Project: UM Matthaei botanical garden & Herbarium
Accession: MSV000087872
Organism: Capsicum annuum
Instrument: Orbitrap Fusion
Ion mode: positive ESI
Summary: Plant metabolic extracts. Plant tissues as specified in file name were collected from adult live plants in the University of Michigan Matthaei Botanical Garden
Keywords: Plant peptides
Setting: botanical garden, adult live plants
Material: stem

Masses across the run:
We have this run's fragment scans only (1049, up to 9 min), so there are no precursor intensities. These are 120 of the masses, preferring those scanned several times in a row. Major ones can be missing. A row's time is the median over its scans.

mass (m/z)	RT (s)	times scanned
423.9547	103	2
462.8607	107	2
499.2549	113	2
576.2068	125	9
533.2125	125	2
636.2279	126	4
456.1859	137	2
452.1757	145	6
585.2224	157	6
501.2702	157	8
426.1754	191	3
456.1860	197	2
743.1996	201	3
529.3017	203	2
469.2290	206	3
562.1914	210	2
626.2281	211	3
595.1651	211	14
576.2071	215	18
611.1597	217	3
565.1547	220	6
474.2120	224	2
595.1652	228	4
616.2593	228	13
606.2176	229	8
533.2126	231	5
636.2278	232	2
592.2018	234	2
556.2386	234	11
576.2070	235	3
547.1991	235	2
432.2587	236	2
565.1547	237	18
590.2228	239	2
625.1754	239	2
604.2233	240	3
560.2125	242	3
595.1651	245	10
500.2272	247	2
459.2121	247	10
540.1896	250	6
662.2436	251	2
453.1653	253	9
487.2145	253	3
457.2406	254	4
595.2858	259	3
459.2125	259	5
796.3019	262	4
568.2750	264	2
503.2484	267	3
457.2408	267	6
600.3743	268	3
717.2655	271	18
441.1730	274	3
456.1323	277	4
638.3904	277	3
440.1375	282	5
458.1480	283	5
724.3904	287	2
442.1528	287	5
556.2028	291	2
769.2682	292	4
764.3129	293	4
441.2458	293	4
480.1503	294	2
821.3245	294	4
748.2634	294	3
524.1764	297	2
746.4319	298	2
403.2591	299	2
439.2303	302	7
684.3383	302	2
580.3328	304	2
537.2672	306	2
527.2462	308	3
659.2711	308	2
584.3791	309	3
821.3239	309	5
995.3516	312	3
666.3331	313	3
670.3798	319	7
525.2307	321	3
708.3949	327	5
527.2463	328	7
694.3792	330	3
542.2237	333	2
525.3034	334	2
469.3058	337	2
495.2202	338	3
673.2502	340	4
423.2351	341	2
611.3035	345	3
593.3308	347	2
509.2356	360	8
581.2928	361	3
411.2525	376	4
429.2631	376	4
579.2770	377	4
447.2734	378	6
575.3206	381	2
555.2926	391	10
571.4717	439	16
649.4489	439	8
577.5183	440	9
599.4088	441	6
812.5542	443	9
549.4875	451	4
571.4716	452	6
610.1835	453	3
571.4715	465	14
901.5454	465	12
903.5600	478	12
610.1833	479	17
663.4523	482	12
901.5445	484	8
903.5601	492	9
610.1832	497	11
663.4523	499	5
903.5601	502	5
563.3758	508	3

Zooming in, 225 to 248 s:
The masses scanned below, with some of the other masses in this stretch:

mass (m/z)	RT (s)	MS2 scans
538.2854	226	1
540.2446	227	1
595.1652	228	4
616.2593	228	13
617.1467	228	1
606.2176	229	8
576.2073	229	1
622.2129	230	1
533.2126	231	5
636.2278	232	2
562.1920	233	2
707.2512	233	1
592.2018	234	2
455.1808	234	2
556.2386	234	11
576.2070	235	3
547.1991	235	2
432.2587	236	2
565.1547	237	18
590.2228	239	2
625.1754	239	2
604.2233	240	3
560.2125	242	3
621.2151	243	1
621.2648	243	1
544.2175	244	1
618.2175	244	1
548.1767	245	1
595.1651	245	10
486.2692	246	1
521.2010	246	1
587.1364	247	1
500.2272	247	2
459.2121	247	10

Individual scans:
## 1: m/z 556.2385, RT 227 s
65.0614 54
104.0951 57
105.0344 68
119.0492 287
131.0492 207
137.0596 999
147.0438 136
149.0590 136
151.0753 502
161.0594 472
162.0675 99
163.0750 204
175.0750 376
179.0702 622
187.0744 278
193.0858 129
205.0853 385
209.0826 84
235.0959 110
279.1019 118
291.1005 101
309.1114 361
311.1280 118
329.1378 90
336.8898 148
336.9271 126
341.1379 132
[M+NH4]+ of C26H34O12; a weak lead is COc1cc(C(OC2OC(CO)C(O)C(O)C2O)C(CO)Oc2ccc(C=CCO)cc2OC)ccc1O or something close to it.
Peak assignments:
- 329.1378 = C19H21O5+
- 291.1005 = C19H15O3+
- 279.1019 = C18H15O3+
- 235.0959 = C13H15O4+
- 205.0853 = C12H13O3+
- 193.0858 = C11H13O3+
- 187.0744 = C12H11O2+
- 179.0702 = C10H11O3+
- 175.0750 = C11H11O2+
- 163.0750 = C10H11O2+
- 161.0594 = C10H9O2+
- 151.0753 = C9H11O2+
- 149.0590 = C9H9O2+
- 147.0438 = C9H7O2+
- 137.0596 = C8H9O2+
- 131.0492 = C9H7O+
- 119.0492 = C8H7O+

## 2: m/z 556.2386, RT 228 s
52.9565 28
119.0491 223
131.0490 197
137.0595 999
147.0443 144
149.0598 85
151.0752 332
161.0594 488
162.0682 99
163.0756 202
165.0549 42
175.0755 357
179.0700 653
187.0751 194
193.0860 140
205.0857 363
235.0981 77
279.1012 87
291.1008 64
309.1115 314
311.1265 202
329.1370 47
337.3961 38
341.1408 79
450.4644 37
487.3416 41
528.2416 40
[M+NH4]+ of C26H34O12; a weak lead is COc1cc(C(OC2OC(CO)C(O)C(O)C2O)C(CO)Oc2ccc(C=CCO)cc2OC)ccc1O or something close to it.
Peak assignments:
- 329.1370 = C19H21O5+
- 291.1008 = C19H15O3+
- 279.1012 = C18H15O3+
- 205.0857 = C12H13O3+
- 193.0860 = C11H13O3+
- 187.0751 = C12H11O2+
- 179.0700 = C10H11O3+
- 175.0755 = C11H11O2+
- 165.0549 = C9H9O3+
- 163.0756 = C10H11O2+
- 161.0594 = C10H9O2+
- 151.0752 = C9H11O2+
- 149.0598 = C9H9O2+
- 147.0443 = C9H7O2+
- 137.0595 = C8H9O2+
- 131.0490 = C9H7O+
- 119.0491 = C8H7O+

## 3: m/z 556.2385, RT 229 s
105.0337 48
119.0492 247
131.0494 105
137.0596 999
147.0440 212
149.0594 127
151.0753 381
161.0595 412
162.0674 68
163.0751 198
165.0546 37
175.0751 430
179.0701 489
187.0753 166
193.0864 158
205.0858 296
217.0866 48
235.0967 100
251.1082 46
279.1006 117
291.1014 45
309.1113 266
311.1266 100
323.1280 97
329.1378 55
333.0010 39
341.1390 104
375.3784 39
[M+NH4]+ of C26H34O12; a weak lead is COc1cc(C(OC2OC(CO)C(O)C(O)C2O)C(CO)Oc2ccc(C=CCO)cc2OC)ccc1O or something close to it.
Peak assignments:
- 329.1378 = C19H21O5+
- 291.1014 = C19H15O3+
- 279.1006 = C18H15O3+
- 235.0967 = C13H15O4+
- 217.0866 = C13H13O3+
- 205.0858 = C12H13O3+
- 193.0864 = C11H13O3+
- 187.0753 = C12H11O2+
- 179.0701 = C10H11O3+
- 175.0751 = C11H11O2+
- 163.0751 = C10H11O2+
- 161.0595 = C10H9O2+
- 151.0753 = C9H11O2+
- 149.0594 = C9H9O2+
- 147.0440 = C9H7O2+
- 137.0596 = C8H9O2+
- 131.0494 = C9H7O+
- 119.0492 = C8H7O+
- 105.0337 = C7H5O+

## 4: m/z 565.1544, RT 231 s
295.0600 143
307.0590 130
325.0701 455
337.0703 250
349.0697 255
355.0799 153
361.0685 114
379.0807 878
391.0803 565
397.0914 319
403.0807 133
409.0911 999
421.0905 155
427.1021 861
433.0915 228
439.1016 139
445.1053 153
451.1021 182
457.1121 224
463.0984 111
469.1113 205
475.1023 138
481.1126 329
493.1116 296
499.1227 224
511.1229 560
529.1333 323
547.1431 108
Composition C26H29O14+; not identified further.
Peak assignments:
- 547.1431 = C26H27O13+ (loss of H2O)
- 529.1333 = C26H25O12+ (loss of 2 H2O)
- 511.1229 = C26H23O11+ (loss of 3 H2O)
- 499.1227 = C25H23O11+
- 493.1116 = C26H21O10+
- 481.1126 = C25H21O10+
- 475.1023 = C26H19O9+
- 469.1113 = C24H21O10+
- 457.1121 = C23H21O10+
- 451.1021 = C24H19O9+
- 439.1016 = C23H19O9+
- 433.0915 = C24H17O8+
- 427.1021 = C22H19O9+
- 421.0905 = C23H17O8+
- 403.0807 = C23H15O7+
- 397.0914 = C21H17O8+
- 355.0799 = C19H15O7+
- 337.0703 = C19H13O6+
- 325.0701 = C18H13O6+
- 307.0590 = C18H11O5+
- 295.0600 = C17H11O5+

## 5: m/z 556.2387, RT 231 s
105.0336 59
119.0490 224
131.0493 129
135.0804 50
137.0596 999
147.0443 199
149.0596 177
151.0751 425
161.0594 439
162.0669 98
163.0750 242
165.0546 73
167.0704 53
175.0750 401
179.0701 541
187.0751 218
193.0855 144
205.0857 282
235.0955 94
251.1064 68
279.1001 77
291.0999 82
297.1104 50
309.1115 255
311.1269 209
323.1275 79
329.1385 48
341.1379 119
[M+NH4]+ of C26H34O12; a weak lead is COc1cc(C(OC2OC(CO)C(O)C(O)C2O)C(CO)Oc2ccc(C=CCO)cc2OC)ccc1O or something close to it.
Peak assignments:
- 329.1385 = C19H21O5+
- 251.1064 = C17H15O2+
- 235.0955 = C13H15O4+
- 205.0857 = C12H13O3+
- 193.0855 = C11H13O3+
- 187.0751 = C12H11O2+
- 179.0701 = C10H11O3+
- 175.0750 = C11H11O2+
- 167.0704 = C9H11O3+
- 165.0546 = C9H9O3+
- 163.0750 = C10H11O2+
- 161.0594 = C10H9O2+
- 151.0751 = C9H11O2+
- 149.0596 = C9H9O2+
- 147.0443 = C9H7O2+
- 137.0596 = C8H9O2+
- 135.0804 = C9H11O+
- 131.0493 = C9H7O+
- 119.0490 = C8H7O+
- 105.0336 = C7H5O+

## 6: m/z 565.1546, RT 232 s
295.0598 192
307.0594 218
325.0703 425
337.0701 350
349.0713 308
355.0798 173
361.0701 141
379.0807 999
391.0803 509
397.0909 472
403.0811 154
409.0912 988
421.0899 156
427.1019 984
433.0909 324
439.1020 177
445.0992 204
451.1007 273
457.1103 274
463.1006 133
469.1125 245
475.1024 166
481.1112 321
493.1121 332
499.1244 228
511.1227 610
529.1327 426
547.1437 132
Composition C26H29O14+; not identified further. Class: Flavonoids.
Peak assignments:
- 547.1437 = C26H27O13+ (loss of H2O)
- 529.1327 = C26H25O12+ (loss of 2 H2O)
- 511.1227 = C26H23O11+ (loss of 3 H2O)
- 499.1244 = C25H23O11+
- 493.1121 = C26H21O10+
- 481.1112 = C25H21O10+
- 475.1024 = C26H19O9+
- 469.1125 = C24H21O10+
- 463.1006 = C25H19O9+
- 451.1007 = C24H19O9+
- 439.1020 = C23H19O9+
- 433.0909 = C24H17O8+
- 427.1019 = C22H19O9+
- 421.0899 = C23H17O8+
- 403.0811 = C23H15O7+
- 397.0909 = C21H17O8+
- 355.0798 = C19H15O7+
- 337.0701 = C19H13O6+
- 325.0703 = C18H13O6+
- 307.0594 = C18H11O5+
- 295.0598 = C17H11O5+

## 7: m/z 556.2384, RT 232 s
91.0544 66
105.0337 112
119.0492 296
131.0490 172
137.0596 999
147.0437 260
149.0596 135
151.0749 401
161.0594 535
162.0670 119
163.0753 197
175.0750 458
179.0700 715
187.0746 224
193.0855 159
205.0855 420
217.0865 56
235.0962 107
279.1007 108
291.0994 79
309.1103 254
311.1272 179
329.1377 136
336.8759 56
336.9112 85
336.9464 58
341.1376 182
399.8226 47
[M+NH4]+ of C26H34O12; a weak lead is COc1cc(C(OC2OC(CO)C(O)C(O)C2O)C(CO)Oc2ccc(C=CCO)cc2OC)ccc1O or something close to it.
Peak assignments:
- 329.1377 = C19H21O5+
- 279.1007 = C18H15O3+
- 235.0962 = C13H15O4+
- 217.0865 = C13H13O3+
- 205.0855 = C12H13O3+
- 193.0855 = C11H13O3+
- 187.0746 = C12H11O2+
- 179.0700 = C10H11O3+
- 175.0750 = C11H11O2+
- 163.0753 = C10H11O2+
- 162.0670 = C10H10O2+•
- 161.0594 = C10H9O2+
- 151.0749 = C9H11O2+
- 149.0596 = C9H9O2+
- 147.0437 = C9H7O2+
- 137.0596 = C8H9O2+
- 131.0490 = C9H7O+
- 119.0492 = C8H7O+
- 105.0337 = C7H5O+
- 91.0544 = C7H7+

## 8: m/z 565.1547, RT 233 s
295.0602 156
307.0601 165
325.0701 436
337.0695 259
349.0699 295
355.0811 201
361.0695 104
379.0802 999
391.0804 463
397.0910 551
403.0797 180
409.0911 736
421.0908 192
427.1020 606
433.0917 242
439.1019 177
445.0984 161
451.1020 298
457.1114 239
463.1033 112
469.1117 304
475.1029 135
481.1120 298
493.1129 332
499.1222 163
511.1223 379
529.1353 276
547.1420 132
Composition C26H29O14+; not identified further. Class: Flavonoids.
Peak assignments:
- 529.1353 = C26H25O12+ (loss of 2 H2O)
- 511.1223 = C26H23O11+ (loss of 3 H2O)
- 499.1222 = C25H23O11+
- 493.1129 = C26H21O10+
- 481.1120 = C25H21O10+
- 475.1029 = C26H19O9+
- 469.1117 = C24H21O10+
- 463.1033 = C25H19O9+
- 457.1114 = C23H21O10+
- 451.1020 = C24H19O9+
- 445.0984 = C18H21O13+
- 439.1019 = C23H19O9+
- 433.0917 = C24H17O8+
- 427.1020 = C22H19O9+
- 421.0908 = C23H17O8+
- 403.0797 = C23H15O7+
- 397.0910 = C21H17O8+
- 355.0811 = C19H15O7+
- 337.0695 = C19H13O6+
- 325.0701 = C18H13O6+
- 307.0601 = C18H11O5+
- 295.0602 = C17H11O5+

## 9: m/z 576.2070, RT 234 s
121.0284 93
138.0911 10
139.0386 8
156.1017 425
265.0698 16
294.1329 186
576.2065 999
Best ion formula, uncertain: C28H34NO12+.
Peak assignments:
- 576.2065 = C28H34NO12+ precursor
- 294.1329 = C15H20NO5+
- 156.1017 = C8H14NO2+
- 121.0284 = C7H5O2+

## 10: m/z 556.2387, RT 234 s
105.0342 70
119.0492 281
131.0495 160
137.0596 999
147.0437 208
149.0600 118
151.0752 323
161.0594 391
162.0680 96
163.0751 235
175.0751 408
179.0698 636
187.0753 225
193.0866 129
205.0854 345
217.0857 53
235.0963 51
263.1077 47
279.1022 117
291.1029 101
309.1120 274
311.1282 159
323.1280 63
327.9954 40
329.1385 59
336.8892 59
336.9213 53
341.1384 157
[M+NH4]+ of C26H34O12; a weak lead is COc1cc(C(OC2OC(CO)C(O)C(O)C2O)C(CO)Oc2ccc(C=CCO)cc2OC)ccc1O or something close to it.
Peak assignments:
- 329.1385 = C19H21O5+
- 291.1029 = C22H13N+•
- 279.1022 = C18H15O3+
- 235.0963 = C13H15O4+
- 217.0857 = C13H13O3+
- 205.0854 = C12H13O3+
- 193.0866 = C11H13O3+
- 187.0753 = C12H11O2+
- 179.0698 = C10H11O3+
- 175.0751 = C11H11O2+
- 163.0751 = C10H11O2+
- 161.0594 = C10H9O2+
- 151.0752 = C9H11O2+
- 149.0600 = C9H9O2+
- 147.0437 = C9H7O2+
- 137.0596 = C8H9O2+
- 131.0495 = C9H7O+
- 119.0492 = C8H7O+
- 105.0342 = C7H5O+

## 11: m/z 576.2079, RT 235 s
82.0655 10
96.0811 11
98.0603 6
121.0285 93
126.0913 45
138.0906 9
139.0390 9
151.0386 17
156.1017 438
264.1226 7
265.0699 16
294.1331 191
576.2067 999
Best ion formula, uncertain: C28H34NO12+.
Peak assignments:
- 576.2067 = C28H34NO12+ precursor
- 294.1331 = C15H20NO5+
- 156.1017 = C8H14NO2+
- 126.0913 = C7H12NO+
- 121.0285 = C7H5O2+

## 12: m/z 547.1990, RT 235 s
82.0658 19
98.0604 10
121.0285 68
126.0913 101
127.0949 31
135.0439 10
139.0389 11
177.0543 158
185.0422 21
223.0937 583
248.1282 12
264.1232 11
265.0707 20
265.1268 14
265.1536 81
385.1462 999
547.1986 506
Ion C22H36NaO14+, likely [M+Na]+ of C22H36O14; structure open.
Peak assignments:
- 547.1986 = C22H36NaO14+ precursor
- 385.1462 = C16H26NaO9+
- 223.0937 = C10H16NaO4+
- 177.0543 = C10H9O3+
- 121.0285 = C7H5O2+

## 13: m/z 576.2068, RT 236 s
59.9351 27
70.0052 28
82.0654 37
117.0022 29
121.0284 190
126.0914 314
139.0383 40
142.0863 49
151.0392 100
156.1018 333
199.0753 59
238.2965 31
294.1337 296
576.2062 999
Best ion formula, uncertain: C28H34NO12+.
Peak assignments:
- 576.2062 = C28H34NO12+ precursor
- 294.1337 = C15H20NO5+
- 199.0753 = C13H11O2+
- 156.1018 = C8H14NO2+
- 151.0392 = C8H7O3+
- 142.0863 = C7H12NO2+
- 139.0383 = C7H7O3+
- 126.0914 = C7H12NO+
- 121.0284 = C7H5O2+
- 82.0654 = C5H8N+

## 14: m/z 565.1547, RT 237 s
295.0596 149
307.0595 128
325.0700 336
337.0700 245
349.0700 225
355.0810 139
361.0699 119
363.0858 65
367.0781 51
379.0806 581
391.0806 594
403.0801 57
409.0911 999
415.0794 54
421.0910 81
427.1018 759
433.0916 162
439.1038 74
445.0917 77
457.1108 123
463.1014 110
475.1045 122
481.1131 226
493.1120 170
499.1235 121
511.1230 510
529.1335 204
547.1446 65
[M+H]+, C26H28O14, O=c1cc(-c2ccc(O)cc2)oc2c(C3OC(CO)C(O)C(O)C3O)c(O)c(C3OCC(O)C(O)C3O)c(O)c12, Isoschaftoside [level 2] Alternative with the same formula: Schaftoside (O=c1cc(-c2ccc(O)cc2)oc2c(C3OCC(O)C(O)C3O)c(O)c(C3OC(CO)C(O)C(O)C3O)c(O)c12).
Peak assignments:
- 529.1335 = C26H25O12+ (loss of 2 H2O)
- 511.1230 = C26H23O11+ (loss of 3 H2O)
- 499.1235 = C25H23O11+
- 493.1120 = C26H21O10+
- 481.1131 = C25H21O10+
- 463.1014 = C25H19O9+
- 445.0917 = C25H17O8+
- 433.0916 = C24H17O8+
- 427.1018 = C22H19O9+
- 421.0910 = C23H17O8+
- 415.0794 = C24H15O7+
- 403.0801 = C23H15O7+
- 355.0810 = C19H15O7+
- 337.0700 = C19H13O6+
- 325.0700 = C18H13O6+
- 307.0595 = C18H11O5+
- 295.0596 = C17H11O5+

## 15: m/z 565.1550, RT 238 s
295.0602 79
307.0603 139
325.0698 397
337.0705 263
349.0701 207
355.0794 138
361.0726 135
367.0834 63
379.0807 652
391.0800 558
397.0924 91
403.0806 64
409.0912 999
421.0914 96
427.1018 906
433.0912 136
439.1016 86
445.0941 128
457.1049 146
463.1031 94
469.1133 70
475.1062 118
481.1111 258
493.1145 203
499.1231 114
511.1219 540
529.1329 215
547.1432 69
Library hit: Isoschaftoside; C26H28O14; [M+H]+; C1(c2c(O)c(C3OC(CO)C(O)C(O)C3O)c3oc(-c4ccc(O)cc4)cc(=O)c3c2O)OCC(O)C(O)C1O. Could also be Schaftoside (O=c1cc(-c2ccc(O)cc2)oc2c(C3OCC(O)C(O)C3O)c(O)c(C3OC(CO)C(O)C(O)C3O)c(O)c12).
Peak assignments:
- 529.1329 = C26H25O12+ (loss of 2 H2O)
- 511.1219 = C26H23O11+ (loss of 3 H2O)
- 499.1231 = C25H23O11+
- 481.1111 = C25H21O10+
- 475.1062 = C19H23O14+ (loss of C7H6)
- 463.1031 = C25H19O9+
- 439.1016 = C23H19O9+
- 433.0912 = C24H17O8+
- 427.1018 = C22H19O9+
- 421.0914 = C23H17O8+
- 403.0806 = C23H15O7+
- 337.0705 = C19H13O6+
- 325.0698 = C18H13O6+
- 307.0603 = C18H11O5+
- 295.0602 = C17H11O5+

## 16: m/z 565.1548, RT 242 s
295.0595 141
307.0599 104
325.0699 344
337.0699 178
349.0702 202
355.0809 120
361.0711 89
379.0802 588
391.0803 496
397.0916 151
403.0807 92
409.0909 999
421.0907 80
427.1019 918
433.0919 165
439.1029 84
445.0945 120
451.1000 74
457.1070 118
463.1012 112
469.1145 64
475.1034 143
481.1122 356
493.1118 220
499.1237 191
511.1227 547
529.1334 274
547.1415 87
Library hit: Isoschaftoside; C26H28O14; [M+H]+; O=c1cc(-c2ccc(O)cc2)oc2c(C3OC(CO)C(O)C(O)C3O)c(O)c(C3OCC(O)C(O)C3O)c(O)c12. Alternative with the same formula: Schaftoside (O=c1cc(-c2ccc(O)cc2)oc2c(C3OCC(O)C(O)C3O)c(O)c(C3OC(CO)C(O)C(O)C3O)c(O)c12).
Peak assignments:
- 529.1334 = C26H25O12+ (loss of 2 H2O)
- 511.1227 = C26H23O11+ (loss of 3 H2O)
- 499.1237 = C25H23O11+
- 493.1118 = C26H21O10+
- 481.1122 = C25H21O10+
- 475.1034 = C26H19O9+
- 463.1012 = C25H19O9+
- 439.1029 = C23H19O9+
- 433.0919 = C24H17O8+
- 427.1019 = C22H19O9+
- 421.0907 = C23H17O8+
- 403.0807 = C23H15O7+
- 397.0916 = C21H17O8+
- 355.0809 = C19H15O7+
- 337.0699 = C19H13O6+
- 325.0699 = C18H13O6+
- 307.0599 = C18H11O5+
- 295.0595 = C17H11O5+

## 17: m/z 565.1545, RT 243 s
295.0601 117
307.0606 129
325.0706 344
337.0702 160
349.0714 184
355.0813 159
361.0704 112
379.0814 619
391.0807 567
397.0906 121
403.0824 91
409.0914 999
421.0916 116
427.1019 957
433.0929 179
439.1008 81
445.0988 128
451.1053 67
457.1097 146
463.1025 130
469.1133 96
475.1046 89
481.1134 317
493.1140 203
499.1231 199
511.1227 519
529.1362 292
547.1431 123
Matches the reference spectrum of Isoschaftoside. Formula C26H28O14, ion [M+H]+, structure O=c1cc(-c2ccc(O)cc2)oc2c(C3OC(CO)C(O)C(O)C3O)c(O)c(C3OCC(O)C(O)C3O)c(O)c12. Could also be Schaftoside (O=c1cc(-c2ccc(O)cc2)oc2c(C3OCC(O)C(O)C3O)c(O)c(C3OC(CO)C(O)C(O)C3O)c(O)c12).
Peak assignments:
- 511.1227 = C26H23O11+ (loss of 3 H2O)
- 499.1231 = C25H23O11+
- 493.1140 = C26H21O10+
- 481.1134 = C25H21O10+
- 469.1133 = C24H21O10+
- 463.1025 = C25H19O9+
- 445.0988 = C18H21O13+
- 439.1008 = C23H19O9+
- 433.0929 = C24H17O8+
- 427.1019 = C22H19O9+
- 421.0916 = C23H17O8+
- 397.0906 = C21H17O8+
- 355.0813 = C19H15O7+
- 337.0702 = C19H13O6+
- 325.0706 = C18H13O6+
- 307.0606 = C18H11O5+
- 295.0601 = C17H11O5+

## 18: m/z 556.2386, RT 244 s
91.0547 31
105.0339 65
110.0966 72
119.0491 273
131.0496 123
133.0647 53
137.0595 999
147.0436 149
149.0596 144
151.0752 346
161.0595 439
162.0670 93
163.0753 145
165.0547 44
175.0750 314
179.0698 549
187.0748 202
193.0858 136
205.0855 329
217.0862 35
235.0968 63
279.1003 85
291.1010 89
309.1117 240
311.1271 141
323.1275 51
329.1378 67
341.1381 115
Composition C26H38NO12+; not identified further.
Peak assignments:
- 329.1378 = C19H21O5+
- 291.1010 = C19H15O3+
- 235.0968 = C13H15O4+
- 205.0855 = C12H13O3+
- 193.0858 = C11H13O3+
- 187.0748 = C12H11O2+
- 179.0698 = C10H11O3+
- 175.0750 = C11H11O2+
- 165.0547 = C9H9O3+
- 163.0753 = C10H11O2+
- 161.0595 = C10H9O2+
- 151.0752 = C9H11O2+
- 149.0596 = C9H9O2+
- 147.0436 = C9H7O2+
- 137.0595 = C8H9O2+
- 133.0647 = C9H9O+
- 131.0496 = C9H7O+
- 119.0491 = C8H7O+
- 105.0339 = C7H5O+

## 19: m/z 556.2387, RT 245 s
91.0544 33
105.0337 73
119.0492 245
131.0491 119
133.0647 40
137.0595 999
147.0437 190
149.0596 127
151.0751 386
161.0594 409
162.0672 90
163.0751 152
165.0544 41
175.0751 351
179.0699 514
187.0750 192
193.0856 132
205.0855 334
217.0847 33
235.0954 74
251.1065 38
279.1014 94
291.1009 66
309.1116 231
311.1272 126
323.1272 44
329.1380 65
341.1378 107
[M+NH4]+ of C26H34O12; a weak lead is COc1cc(C(OC2OC(CO)C(O)C(O)C2O)C(CO)Oc2ccc(C=CCO)cc2OC)ccc1O or something close to it.
Peak assignments:
- 329.1380 = C19H21O5+
- 291.1009 = C19H15O3+
- 279.1014 = C18H15O3+
- 235.0954 = C13H15O4+
- 205.0855 = C12H13O3+
- 193.0856 = C11H13O3+
- 187.0750 = C12H11O2+
- 179.0699 = C10H11O3+
- 175.0751 = C11H11O2+
- 165.0544 = C9H9O3+
- 163.0751 = C10H11O2+
- 161.0594 = C10H9O2+
- 151.0751 = C9H11O2+
- 149.0596 = C9H9O2+
- 147.0437 = C9H7O2+
- 137.0595 = C8H9O2+
- 133.0647 = C9H9O+
- 131.0491 = C9H7O+
- 119.0492 = C8H7O+
- 105.0337 = C7H5O+

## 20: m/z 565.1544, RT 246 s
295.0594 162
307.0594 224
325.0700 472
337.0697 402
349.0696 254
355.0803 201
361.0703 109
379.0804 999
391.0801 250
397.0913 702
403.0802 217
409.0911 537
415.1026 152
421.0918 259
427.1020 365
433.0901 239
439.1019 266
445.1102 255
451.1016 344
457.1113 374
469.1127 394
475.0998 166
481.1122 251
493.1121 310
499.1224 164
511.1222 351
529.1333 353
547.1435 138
Composition C26H29O14+; not identified further.
Peak assignments:
- 547.1435 = C26H27O13+ (loss of H2O)
- 529.1333 = C26H25O12+ (loss of 2 H2O)
- 511.1222 = C26H23O11+ (loss of 3 H2O)
- 499.1224 = C25H23O11+
- 493.1121 = C26H21O10+
- 481.1122 = C25H21O10+
- 469.1127 = C24H21O10+
- 457.1113 = C23H21O10+
- 451.1016 = C24H19O9+
- 439.1019 = C23H19O9+
- 433.0901 = C24H17O8+
- 427.1020 = C22H19O9+
- 421.0918 = C23H17O8+
- 415.1026 = C21H19O9+
- 403.0802 = C23H15O7+
- 397.0913 = C21H17O8+
- 355.0803 = C19H15O7+
- 337.0697 = C19H13O6+
- 325.0700 = C18H13O6+
- 307.0594 = C18H11O5+
- 295.0594 = C17H11O5+

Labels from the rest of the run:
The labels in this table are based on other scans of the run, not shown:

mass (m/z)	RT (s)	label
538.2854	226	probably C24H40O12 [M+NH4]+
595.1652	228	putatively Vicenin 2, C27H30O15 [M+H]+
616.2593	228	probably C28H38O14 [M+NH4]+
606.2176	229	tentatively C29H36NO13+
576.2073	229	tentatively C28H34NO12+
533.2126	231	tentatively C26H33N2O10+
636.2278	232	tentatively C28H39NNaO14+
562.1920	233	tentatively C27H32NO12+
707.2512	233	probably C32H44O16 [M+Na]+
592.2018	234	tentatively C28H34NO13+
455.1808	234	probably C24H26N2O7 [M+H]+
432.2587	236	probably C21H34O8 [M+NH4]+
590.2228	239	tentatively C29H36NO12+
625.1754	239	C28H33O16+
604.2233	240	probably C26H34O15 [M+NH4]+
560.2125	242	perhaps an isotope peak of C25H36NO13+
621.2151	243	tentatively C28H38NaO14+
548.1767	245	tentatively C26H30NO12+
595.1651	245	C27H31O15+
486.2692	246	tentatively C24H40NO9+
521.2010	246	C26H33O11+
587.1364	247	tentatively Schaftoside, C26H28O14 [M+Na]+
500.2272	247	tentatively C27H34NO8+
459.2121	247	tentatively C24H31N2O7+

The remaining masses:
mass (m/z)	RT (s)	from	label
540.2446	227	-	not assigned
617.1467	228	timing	probably [M+Na]+ of the molecule that gives 595.1652 (putatively Vicenin 2)
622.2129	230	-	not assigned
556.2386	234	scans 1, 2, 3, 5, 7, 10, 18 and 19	tentatively COc1cc(C(OC2OC(CO)C(O)C(O)C2O)C(CO)Oc2ccc(C=CCO)cc2OC)ccc1O or an isomer, C26H34O12 [M+NH4]+
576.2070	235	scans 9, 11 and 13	tentatively C28H34NO12+
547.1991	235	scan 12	probably C22H36O14 [M+Na]+
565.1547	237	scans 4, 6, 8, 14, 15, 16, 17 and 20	putatively Isoschaftoside or an isomer, C26H28O14 [M+H]+
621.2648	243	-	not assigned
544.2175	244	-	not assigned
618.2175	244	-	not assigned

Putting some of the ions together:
- At 228 s, 2 masses probably come from one molecule, putatively Vicenin 2 (C27H30O15): 595.1652 [M+H]+ and 617.1467 [M+Na]+.